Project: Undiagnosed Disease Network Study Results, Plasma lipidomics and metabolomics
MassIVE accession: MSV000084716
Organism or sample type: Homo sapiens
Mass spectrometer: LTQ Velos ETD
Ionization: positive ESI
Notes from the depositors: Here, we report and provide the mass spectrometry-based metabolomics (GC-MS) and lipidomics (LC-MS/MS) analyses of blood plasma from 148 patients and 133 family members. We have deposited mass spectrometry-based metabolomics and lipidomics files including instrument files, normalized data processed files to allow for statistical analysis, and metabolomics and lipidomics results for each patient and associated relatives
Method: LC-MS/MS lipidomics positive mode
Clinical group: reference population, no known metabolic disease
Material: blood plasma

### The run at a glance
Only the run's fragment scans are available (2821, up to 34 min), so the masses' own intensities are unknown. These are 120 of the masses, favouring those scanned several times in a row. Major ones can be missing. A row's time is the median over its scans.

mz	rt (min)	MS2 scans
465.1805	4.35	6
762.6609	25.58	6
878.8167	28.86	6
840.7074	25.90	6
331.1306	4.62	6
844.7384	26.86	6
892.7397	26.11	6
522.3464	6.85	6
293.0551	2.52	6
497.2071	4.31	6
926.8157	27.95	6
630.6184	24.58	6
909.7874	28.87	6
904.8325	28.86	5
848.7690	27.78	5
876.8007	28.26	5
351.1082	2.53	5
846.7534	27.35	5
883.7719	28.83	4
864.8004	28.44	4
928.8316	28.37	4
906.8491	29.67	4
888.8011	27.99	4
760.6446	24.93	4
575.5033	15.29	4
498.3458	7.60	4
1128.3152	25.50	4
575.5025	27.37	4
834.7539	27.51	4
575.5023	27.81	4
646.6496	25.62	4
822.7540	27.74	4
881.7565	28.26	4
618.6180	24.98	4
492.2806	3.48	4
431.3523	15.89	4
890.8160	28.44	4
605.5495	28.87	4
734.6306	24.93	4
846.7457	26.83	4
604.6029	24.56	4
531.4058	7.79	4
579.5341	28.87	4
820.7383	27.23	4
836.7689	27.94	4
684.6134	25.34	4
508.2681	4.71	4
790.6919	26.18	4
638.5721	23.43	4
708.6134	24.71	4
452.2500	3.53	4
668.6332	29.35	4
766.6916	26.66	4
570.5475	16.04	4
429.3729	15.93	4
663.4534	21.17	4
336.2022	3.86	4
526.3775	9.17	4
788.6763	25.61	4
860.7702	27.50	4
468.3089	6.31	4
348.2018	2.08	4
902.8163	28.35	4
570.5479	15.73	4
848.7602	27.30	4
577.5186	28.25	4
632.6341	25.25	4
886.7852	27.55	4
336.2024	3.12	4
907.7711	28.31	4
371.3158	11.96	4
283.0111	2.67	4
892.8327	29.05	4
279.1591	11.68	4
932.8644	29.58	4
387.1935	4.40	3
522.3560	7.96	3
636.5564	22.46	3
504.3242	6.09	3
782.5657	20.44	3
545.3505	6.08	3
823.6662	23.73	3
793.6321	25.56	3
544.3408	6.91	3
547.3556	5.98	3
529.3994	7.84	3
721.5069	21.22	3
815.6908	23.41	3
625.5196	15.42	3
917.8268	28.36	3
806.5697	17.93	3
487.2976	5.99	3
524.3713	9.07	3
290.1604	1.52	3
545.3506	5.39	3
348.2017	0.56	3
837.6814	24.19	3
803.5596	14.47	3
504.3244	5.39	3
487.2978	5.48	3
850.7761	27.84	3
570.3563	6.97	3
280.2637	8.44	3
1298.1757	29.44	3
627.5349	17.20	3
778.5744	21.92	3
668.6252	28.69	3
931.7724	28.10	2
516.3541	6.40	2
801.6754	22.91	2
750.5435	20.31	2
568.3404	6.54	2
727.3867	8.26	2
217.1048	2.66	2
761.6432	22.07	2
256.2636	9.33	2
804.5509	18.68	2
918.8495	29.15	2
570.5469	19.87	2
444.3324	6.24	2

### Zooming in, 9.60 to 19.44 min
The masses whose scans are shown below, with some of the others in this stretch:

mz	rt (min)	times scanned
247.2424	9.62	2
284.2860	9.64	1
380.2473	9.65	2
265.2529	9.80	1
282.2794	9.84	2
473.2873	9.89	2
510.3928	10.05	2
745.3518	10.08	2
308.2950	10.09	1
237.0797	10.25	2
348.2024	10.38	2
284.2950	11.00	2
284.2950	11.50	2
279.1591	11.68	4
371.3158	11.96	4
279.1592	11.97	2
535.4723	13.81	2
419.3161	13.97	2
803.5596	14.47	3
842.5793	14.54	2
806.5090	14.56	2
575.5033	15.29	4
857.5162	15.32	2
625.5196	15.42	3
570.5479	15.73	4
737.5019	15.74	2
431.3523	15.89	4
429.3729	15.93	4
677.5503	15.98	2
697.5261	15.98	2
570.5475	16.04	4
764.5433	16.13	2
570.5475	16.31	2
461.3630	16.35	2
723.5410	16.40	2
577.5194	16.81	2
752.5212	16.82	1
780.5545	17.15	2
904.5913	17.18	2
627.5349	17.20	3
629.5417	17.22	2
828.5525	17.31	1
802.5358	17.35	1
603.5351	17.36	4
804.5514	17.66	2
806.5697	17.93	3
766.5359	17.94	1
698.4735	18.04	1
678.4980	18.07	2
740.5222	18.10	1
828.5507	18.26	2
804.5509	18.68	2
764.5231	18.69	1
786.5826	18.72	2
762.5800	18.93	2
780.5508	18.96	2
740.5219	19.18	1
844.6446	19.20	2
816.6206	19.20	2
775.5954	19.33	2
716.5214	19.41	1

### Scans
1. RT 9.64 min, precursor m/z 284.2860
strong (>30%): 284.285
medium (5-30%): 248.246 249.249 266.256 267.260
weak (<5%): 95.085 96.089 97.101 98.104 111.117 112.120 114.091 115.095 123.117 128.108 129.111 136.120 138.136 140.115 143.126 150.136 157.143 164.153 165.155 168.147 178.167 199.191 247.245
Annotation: Neutral losses: NH3 to 267.260, H2O + NH3 to 249.249. No confident formula. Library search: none.

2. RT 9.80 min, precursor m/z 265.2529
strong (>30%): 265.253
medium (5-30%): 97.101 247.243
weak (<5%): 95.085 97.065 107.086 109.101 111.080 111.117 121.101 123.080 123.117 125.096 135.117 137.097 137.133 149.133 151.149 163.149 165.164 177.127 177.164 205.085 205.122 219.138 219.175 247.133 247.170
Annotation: The ion is C18H33O+. Likely class: Fatty Acyls.
Peaks: m/z 95.085 C7H11+; m/z 97.065 C6H9O+; m/z 97.101 C7H13+; m/z 107.086 C8H11+; m/z 109.101 C8H13+; m/z 111.080 C7H11O+; m/z 111.117 C8H15+; m/z 121.101 C9H13+; m/z 123.080 C8H11O+; m/z 123.117 C9H15+; m/z 125.096 C8H13O+; m/z 135.117 C10H15+; m/z 137.097 C9H13O+; m/z 137.133 C10H17+; m/z 149.133 C11H17+; m/z 151.149 C11H19+; m/z 163.149 C12H19+; m/z 165.164 C12H21+; m/z 177.164 C13H21+; m/z 247.243 C18H31+; m/z 265.253 C18H33O+ (precursor)

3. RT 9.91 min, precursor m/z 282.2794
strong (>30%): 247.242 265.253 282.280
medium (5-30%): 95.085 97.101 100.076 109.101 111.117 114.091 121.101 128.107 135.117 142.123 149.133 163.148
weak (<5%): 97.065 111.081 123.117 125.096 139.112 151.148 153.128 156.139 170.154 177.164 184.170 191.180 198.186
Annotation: Tentatively the lipid FA 18:1 amide (C18H35NO, [M+H]+).
Peaks: m/z 95.085 C7H11+; m/z 97.065 C6H9O+; m/z 97.101 C7H13+; m/z 100.076 C5H10NO+; m/z 109.101 C8H13+; m/z 111.081 C7H11O+; m/z 111.117 C8H15+; m/z 114.091 C6H12NO+; m/z 121.101 C9H13+; m/z 123.117 C9H15+; m/z 125.096 C8H13O+; m/z 128.107 C7H14NO+; m/z 135.117 C10H15+; m/z 139.112 C9H15O+; m/z 142.123 C8H16NO+; m/z 149.133 C11H17+; m/z 151.148 C11H19+; m/z 153.128 C10H17O+; m/z 156.139 C9H18NO+; m/z 170.154 C10H20NO+; m/z 184.170 C11H22NO+; m/z 198.186 C12H24NO+; m/z 247.242 C18H31+; m/z 265.253 C18H33O+; m/z 282.280 C18H36NO+ (precursor)

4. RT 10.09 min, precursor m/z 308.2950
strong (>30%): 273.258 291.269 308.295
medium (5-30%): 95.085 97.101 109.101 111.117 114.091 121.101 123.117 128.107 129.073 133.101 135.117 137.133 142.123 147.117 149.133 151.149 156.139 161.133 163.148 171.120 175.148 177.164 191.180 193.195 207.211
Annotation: Tentatively the lipid FA 20:2 amide (C20H37NO, [M+H]+).
Peaks: m/z 95.085 C7H11+; m/z 97.101 C7H13+; m/z 109.101 C8H13+; m/z 111.117 C8H15+; m/z 114.091 C6H12NO+; m/z 121.101 C9H13+; m/z 123.117 C9H15+; m/z 128.107 C7H14NO+; m/z 133.101 C10H13+; m/z 135.117 C10H15+; m/z 137.133 C10H17+; m/z 142.123 C8H16NO+; m/z 147.117 C11H15+; m/z 149.133 C11H17+; m/z 151.149 C11H19+; m/z 156.139 C9H18NO+; m/z 161.133 C12H17+; m/z 163.148 C12H19+; m/z 177.164 C13H21+; m/z 191.180 C14H23+; m/z 193.195 C14H25+; m/z 207.211 C15H27+; m/z 273.258 C20H33+; m/z 291.269 C20H35O+; m/z 308.295 C20H38NO+ (precursor)

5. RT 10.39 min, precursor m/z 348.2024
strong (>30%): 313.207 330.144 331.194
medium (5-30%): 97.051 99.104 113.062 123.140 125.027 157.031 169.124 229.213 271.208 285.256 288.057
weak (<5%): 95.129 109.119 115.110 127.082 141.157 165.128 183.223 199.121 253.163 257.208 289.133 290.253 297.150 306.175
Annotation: Tentative composition C16H30NO7+. A better scan would help confirm this. Much of the strong signal is not assigned to this ion.

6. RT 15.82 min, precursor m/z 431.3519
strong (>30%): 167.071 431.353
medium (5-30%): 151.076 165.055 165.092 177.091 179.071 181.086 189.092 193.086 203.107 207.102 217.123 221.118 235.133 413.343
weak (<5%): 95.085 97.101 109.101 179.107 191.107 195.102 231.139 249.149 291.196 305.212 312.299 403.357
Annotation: The ion is C28H47O3+.
Peaks: m/z 151.076 C9H11O2+; m/z 165.055 C9H9O3+; m/z 165.092 C10H13O2+; m/z 167.071 C9H11O3+; m/z 177.091 C11H13O2+; m/z 179.071 C10H11O3+; m/z 181.086 C10H13O3+; m/z 189.092 C12H13O2+; m/z 193.086 C11H13O3+; m/z 203.107 C13H15O2+; m/z 207.102 C12H15O3+; m/z 217.123 C14H17O2+; m/z 221.118 C13H17O3+; m/z 235.133 C14H19O3+; m/z 413.343 C28H45O2+; m/z 431.353 C28H47O3+ (precursor)

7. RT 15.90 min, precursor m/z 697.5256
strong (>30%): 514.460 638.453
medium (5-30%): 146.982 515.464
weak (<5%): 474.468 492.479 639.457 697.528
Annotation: Lipid SM 32:1;O2 (C37H75N2O6P, [M+Na]+); chains and positions are not fixed.
Peaks: m/z 146.982 C2H5NaO4P+; m/z 638.453 C34H66NNaO6P+; m/z 697.528 C37H75N2NaO6P+ (precursor)

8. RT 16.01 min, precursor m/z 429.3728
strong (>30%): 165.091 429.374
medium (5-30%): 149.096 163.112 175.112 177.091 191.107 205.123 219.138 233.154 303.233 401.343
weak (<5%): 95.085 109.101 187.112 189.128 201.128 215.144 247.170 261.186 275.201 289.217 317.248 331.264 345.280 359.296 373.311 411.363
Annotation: The ion is C29H49O2+. Likely class: Prenol lipids.
Peaks: m/z 149.096 C10H13O+; m/z 163.112 C11H15O+; m/z 165.091 C10H13O2+; m/z 175.112 C12H15O+; m/z 177.091 C11H13O2+; m/z 191.107 C12H15O2+; m/z 205.123 C13H17O2+; m/z 219.138 C14H19O2+; m/z 233.154 C15H21O2+; m/z 247.170 C16H23O2+; m/z 275.201 C18H27O2+; m/z 289.217 C19H29O2+; m/z 303.233 C20H31O2+; m/z 401.343 C27H45O2+; m/z 429.374 C29H49O2+ (precursor)

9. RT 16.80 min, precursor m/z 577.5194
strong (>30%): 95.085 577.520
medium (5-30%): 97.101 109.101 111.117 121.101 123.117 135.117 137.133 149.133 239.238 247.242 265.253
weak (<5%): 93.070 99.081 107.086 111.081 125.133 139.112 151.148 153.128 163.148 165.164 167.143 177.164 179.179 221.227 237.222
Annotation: The ion is C37H69O4+. Likely class: Glycerolipids.
Peaks: m/z 93.070 C7H9+; m/z 95.085 C7H11+; m/z 97.101 C7H13+; m/z 107.086 C8H11+; m/z 109.101 C8H13+; m/z 111.117 C8H15+; m/z 121.101 C9H13+; m/z 123.117 C9H15+; m/z 125.133 C9H17+; m/z 135.117 C10H15+; m/z 137.133 C10H17+; m/z 149.133 C11H17+; m/z 151.148 C11H19+; m/z 153.128 C10H17O+; m/z 163.148 C12H19+; m/z 165.164 C12H21+; m/z 221.227 C16H29+; m/z 239.238 C16H31O+; m/z 247.242 C18H31+; m/z 265.253 C18H33O+; m/z 577.520 C37H69O4+ (precursor)

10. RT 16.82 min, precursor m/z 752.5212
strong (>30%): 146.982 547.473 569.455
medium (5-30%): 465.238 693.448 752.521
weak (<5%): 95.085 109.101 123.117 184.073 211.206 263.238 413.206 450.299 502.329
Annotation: Ion C40H76NNaO8P+, likely [M+Na]+ of C40H76NO8P; structure open. Likely class: Glycerophospholipids.
Peaks: m/z 146.982 C2H5NaO4P+; m/z 465.238 C23H39NaO6P+; m/z 547.473 C35H63O4+; m/z 693.448 C37H67NaO8P+; m/z 752.521 C40H76NNaO8P+ (precursor)

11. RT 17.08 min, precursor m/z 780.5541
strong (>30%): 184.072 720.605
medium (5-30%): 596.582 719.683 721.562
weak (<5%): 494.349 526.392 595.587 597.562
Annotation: Level 3: PC 36:5 | C44H78NO8P | [M+H]+.
Peaks: m/z 597.562 C41H73O2+

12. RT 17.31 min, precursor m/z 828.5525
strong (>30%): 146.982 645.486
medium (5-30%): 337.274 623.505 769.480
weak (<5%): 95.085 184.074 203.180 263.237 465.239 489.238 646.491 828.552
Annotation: Ion C46H80NNaO8P+, likely [M+Na]+ of C46H80NO8P; structure open. Likely class: Glycerophospholipids.
Peaks: m/z 146.982 C2H5NaO4P+; m/z 337.274 C21H37O3+; m/z 623.505 C41H67O4+; m/z 769.480 C43H71NaO8P+; m/z 828.552 C46H80NNaO8P+ (precursor)

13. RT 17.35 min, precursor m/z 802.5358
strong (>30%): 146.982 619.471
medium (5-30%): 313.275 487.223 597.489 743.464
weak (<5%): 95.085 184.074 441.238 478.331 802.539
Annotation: Ion C44H78NNaO8P+, likely [M+Na]+ of C44H78NO8P; structure open. Likely class: Glycerophospholipids.
Peaks: m/z 146.982 C2H5NaO4P+; m/z 313.275 C19H37O3+; m/z 487.223 C25H37NaO6P+; m/z 597.489 C39H65O4+; m/z 743.464 C41H69NaO8P+; m/z 802.539 C44H78NNaO8P+ (precursor)

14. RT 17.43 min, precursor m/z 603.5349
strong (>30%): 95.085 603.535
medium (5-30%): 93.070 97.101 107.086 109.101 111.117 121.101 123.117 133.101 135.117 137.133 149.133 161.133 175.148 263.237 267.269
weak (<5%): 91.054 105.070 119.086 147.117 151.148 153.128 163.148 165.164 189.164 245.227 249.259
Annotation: Ion C39H71O4+, likely [M+H-H2O]+ of C39H72O5; structure open. Likely class: Glycerolipids.
Peaks: m/z 91.054 C7H7+; m/z 93.070 C7H9+; m/z 95.085 C7H11+; m/z 97.101 C7H13+; m/z 105.070 C8H9+; m/z 107.086 C8H11+; m/z 109.101 C8H13+; m/z 111.117 C8H15+; m/z 119.086 C9H11+; m/z 121.101 C9H13+; m/z 123.117 C9H15+; m/z 133.101 C10H13+; m/z 135.117 C10H15+; m/z 137.133 C10H17+; m/z 147.117 C11H15+; m/z 149.133 C11H17+; m/z 151.148 C11H19+; m/z 153.128 C10H17O+; m/z 161.133 C12H17+; m/z 163.148 C12H19+; m/z 165.164 C12H21+; m/z 175.148 C13H19+; m/z 189.164 C14H21+; m/z 245.227 C18H29+; m/z 249.259 C18H33+; m/z 263.237 C18H31O+; m/z 267.269 C18H35O+; m/z 603.535 C39H71O4+ (precursor)

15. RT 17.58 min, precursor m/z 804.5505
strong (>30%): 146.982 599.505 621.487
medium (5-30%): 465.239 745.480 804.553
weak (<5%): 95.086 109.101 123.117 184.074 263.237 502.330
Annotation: Ion C44H80NNaO8P+, likely [M+Na]+ of C44H80NO8P; structure open. Likely class: Glycerophospholipids.
Peaks: m/z 146.982 C2H5NaO4P+; m/z 263.237 C18H31O+; m/z 599.505 C39H67O4+; m/z 745.480 C41H71NaO8P+; m/z 804.553 C44H80NNaO8P+ (precursor)

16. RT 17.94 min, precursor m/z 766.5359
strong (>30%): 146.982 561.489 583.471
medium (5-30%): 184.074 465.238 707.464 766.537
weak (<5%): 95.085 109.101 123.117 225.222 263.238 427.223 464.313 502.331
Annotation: Ion C41H78NNaO8P+, likely [M+Na]+ of C41H78NO8P; structure open. Likely class: Glycerophospholipids.
Peaks: m/z 146.982 C2H5NaO4P+; m/z 465.238 C23H39NaO6P+; m/z 561.489 C36H65O4+; m/z 707.464 C38H69NaO8P+; m/z 766.537 C41H78NNaO8P+ (precursor)

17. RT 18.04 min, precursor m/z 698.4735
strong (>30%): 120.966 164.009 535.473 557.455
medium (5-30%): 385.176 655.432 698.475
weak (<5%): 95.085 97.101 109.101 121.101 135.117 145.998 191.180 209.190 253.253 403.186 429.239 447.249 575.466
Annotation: Ion C36H70NNaO8P+, likely [M+Na]+ of C36H70NO8P; structure open. Likely class: Glycerophospholipids.
Peaks: m/z 145.998 C2H6NNaO3P+; m/z 164.009 C2H8NNaO4P+; m/z 385.176 C17H31NaO6P+; m/z 535.473 C34H63O4+; m/z 557.455 C34H62NaO4+; m/z 655.432 C34H65NaO8P+; m/z 698.475 C36H70NNaO8P+ (precursor)

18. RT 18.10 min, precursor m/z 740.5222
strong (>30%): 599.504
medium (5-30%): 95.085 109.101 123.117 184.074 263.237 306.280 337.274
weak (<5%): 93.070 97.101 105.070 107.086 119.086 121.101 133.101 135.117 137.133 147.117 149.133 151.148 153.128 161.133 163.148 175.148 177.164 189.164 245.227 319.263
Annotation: The ion is C41H75NO8P+. Likely class: Glycerophospholipids.
Peaks: m/z 95.085 C7H11+; m/z 109.101 C8H13+; m/z 121.101 C9H13+; m/z 123.117 C9H15+; m/z 184.074 C5H15NO4P+; m/z 263.237 C18H31O+; m/z 306.280 C20H36NO+; m/z 337.274 C21H37O3+; m/z 599.504 C39H67O4+

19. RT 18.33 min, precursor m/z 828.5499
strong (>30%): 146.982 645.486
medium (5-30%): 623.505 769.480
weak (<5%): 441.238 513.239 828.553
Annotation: Ion C46H80NNaO8P+, likely [M+Na]+ of C46H80NO8P; structure open. Likely class: Glycerophospholipids.
Peaks: m/z 146.982 C2H5NaO4P+; m/z 513.239 C27H39NaO6P+; m/z 623.505 C41H67O4+; m/z 769.480 C43H71NaO8P+; m/z 828.553 C46H80NNaO8P+ (precursor)

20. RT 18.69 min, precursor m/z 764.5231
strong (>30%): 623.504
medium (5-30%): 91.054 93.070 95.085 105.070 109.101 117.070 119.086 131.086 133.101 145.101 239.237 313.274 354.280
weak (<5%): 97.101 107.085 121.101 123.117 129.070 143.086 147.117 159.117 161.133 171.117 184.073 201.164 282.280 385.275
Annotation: Level 3: PE 38:6 | C43H74NO8P | [M+H]+. Only the total of carbons and double bonds is known.
Peaks: m/z 91.054 C7H7+; m/z 93.070 C7H9+; m/z 95.085 C7H11+; m/z 105.070 C8H9+; m/z 109.101 C8H13+; m/z 117.070 C9H9+; m/z 119.086 C9H11+; m/z 131.086 C10H11+; m/z 133.101 C10H13+; m/z 145.101 C11H13+; m/z 239.237 C16H31O+; m/z 313.274 C19H37O3+; m/z 354.280 C24H36NO+; m/z 385.275 C25H37O3+; m/z 623.504 C41H67O4+

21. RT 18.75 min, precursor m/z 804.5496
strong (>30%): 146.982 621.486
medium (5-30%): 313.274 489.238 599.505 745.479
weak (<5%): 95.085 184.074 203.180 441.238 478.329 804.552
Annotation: Ion C44H80NNaO8P+, likely [M+Na]+ of C44H80NO8P; structure open. Likely class: Glycerophospholipids.
Peaks: m/z 146.982 C2H5NaO4P+; m/z 313.274 C19H37O3+; m/z 489.238 C25H39NaO6P+; m/z 599.505 C39H67O4+; m/z 745.479 C41H71NaO8P+; m/z 804.552 C44H80NNaO8P+ (precursor)

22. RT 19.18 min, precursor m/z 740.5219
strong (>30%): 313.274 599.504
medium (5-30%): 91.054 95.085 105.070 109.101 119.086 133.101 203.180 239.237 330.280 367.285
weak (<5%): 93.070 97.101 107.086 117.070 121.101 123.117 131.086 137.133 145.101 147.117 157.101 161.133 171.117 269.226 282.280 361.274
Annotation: Level 3: PE 36:4 | C41H74NO8P | [M+H]+.
Peaks: m/z 91.054 C7H7+; m/z 93.070 C7H9+; m/z 95.085 C7H11+; m/z 105.070 C8H9+; m/z 109.101 C8H13+; m/z 119.086 C9H11+; m/z 121.101 C9H13+; m/z 123.117 C9H15+; m/z 133.101 C10H13+; m/z 203.180 C15H23+; m/z 239.237 C16H31O+; m/z 269.226 C20H29+; m/z 313.274 C19H37O3+; m/z 330.280 C22H36NO+; m/z 367.285 C22H39O4+; m/z 599.504 C39H67O4+

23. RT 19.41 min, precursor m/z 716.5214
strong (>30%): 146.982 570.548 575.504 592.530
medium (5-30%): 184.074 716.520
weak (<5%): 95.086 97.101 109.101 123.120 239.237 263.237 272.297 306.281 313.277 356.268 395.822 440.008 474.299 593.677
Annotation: The ion is C39H75NO8P+. Likely class: Glycerophospholipids.
Peaks: m/z 184.074 C5H15NO4P+; m/z 570.548 C35H72NO4+; m/z 575.504 C37H67O4+; m/z 592.530 C37H70NO4+; m/z 716.520 C39H75NO8P+ (precursor)

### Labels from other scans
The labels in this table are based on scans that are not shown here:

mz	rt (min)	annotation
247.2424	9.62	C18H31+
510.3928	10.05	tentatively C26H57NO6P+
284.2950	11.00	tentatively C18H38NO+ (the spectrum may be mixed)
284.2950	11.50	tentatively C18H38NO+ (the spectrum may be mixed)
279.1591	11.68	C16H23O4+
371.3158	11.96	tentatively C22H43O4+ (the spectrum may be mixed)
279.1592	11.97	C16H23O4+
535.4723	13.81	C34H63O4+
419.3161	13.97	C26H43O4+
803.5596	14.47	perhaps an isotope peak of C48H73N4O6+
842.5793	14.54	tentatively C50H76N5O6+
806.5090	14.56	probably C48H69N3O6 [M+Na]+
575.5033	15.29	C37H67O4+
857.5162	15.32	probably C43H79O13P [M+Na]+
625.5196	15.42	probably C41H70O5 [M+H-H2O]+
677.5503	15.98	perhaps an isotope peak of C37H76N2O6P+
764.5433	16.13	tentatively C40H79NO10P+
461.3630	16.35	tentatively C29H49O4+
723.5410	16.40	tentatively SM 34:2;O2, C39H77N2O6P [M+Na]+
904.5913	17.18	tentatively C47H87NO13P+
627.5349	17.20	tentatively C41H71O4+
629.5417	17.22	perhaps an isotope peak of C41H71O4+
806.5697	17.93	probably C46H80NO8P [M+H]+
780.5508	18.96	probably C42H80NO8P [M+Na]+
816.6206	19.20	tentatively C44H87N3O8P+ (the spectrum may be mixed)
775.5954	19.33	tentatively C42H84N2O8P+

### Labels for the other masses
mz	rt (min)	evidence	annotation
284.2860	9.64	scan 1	unlabelled
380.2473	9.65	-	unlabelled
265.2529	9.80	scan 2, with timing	probably [M+H-NH3]+ of the molecule that gives 282.2794 (tentatively FA 18:1 amide), usually a lab contaminant
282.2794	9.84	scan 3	tentatively FA 18:1 amide, C18H35NO [M+H]+, usually a lab contaminant
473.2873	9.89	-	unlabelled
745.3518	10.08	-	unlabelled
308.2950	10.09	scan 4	tentatively FA 20:2 amide, C20H37NO [M+H]+
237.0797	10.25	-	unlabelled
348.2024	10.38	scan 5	tentatively C16H30NO7+ (the spectrum may be mixed)
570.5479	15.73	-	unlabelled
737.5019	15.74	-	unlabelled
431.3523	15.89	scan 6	C28H47O3+
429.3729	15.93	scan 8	C29H49O2+
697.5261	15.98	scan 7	SM 32:1;O2, C37H75N2O6P [M+Na]+
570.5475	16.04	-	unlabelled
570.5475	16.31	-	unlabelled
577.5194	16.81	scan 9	C37H69O4+
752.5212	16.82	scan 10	probably C40H76NO8P [M+Na]+
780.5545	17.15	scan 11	PC 36:5, C44H78NO8P [M+H]+
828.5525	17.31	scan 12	probably C46H80NO8P [M+Na]+
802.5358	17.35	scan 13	probably C44H78NO8P [M+Na]+
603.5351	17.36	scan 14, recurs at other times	probably C39H72O5 [M+H-H2O]+ (perhaps background, or a peak's tail)
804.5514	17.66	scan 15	probably C44H80NO8P [M+Na]+
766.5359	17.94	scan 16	probably C41H78NO8P [M+Na]+
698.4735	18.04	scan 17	probably C36H70NO8P [M+Na]+
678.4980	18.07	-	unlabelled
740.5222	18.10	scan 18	C41H75NO8P+
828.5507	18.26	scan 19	probably C46H80NO8P [M+Na]+
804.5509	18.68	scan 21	probably C44H80NO8P [M+Na]+
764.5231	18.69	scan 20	PE 38:6, C43H74NO8P [M+H]+
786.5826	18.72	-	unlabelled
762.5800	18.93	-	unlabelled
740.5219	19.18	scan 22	PE 36:4, C41H74NO8P [M+H]+
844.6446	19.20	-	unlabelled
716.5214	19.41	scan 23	C39H75NO8P+

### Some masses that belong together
- At 9.84 min, 2 masses probably come from one molecule, tentatively FA 18:1 amide (C18H35NO), usually a lab contaminant: 282.2794 [M+H]+ and 265.2529 [M+H-NH3]+.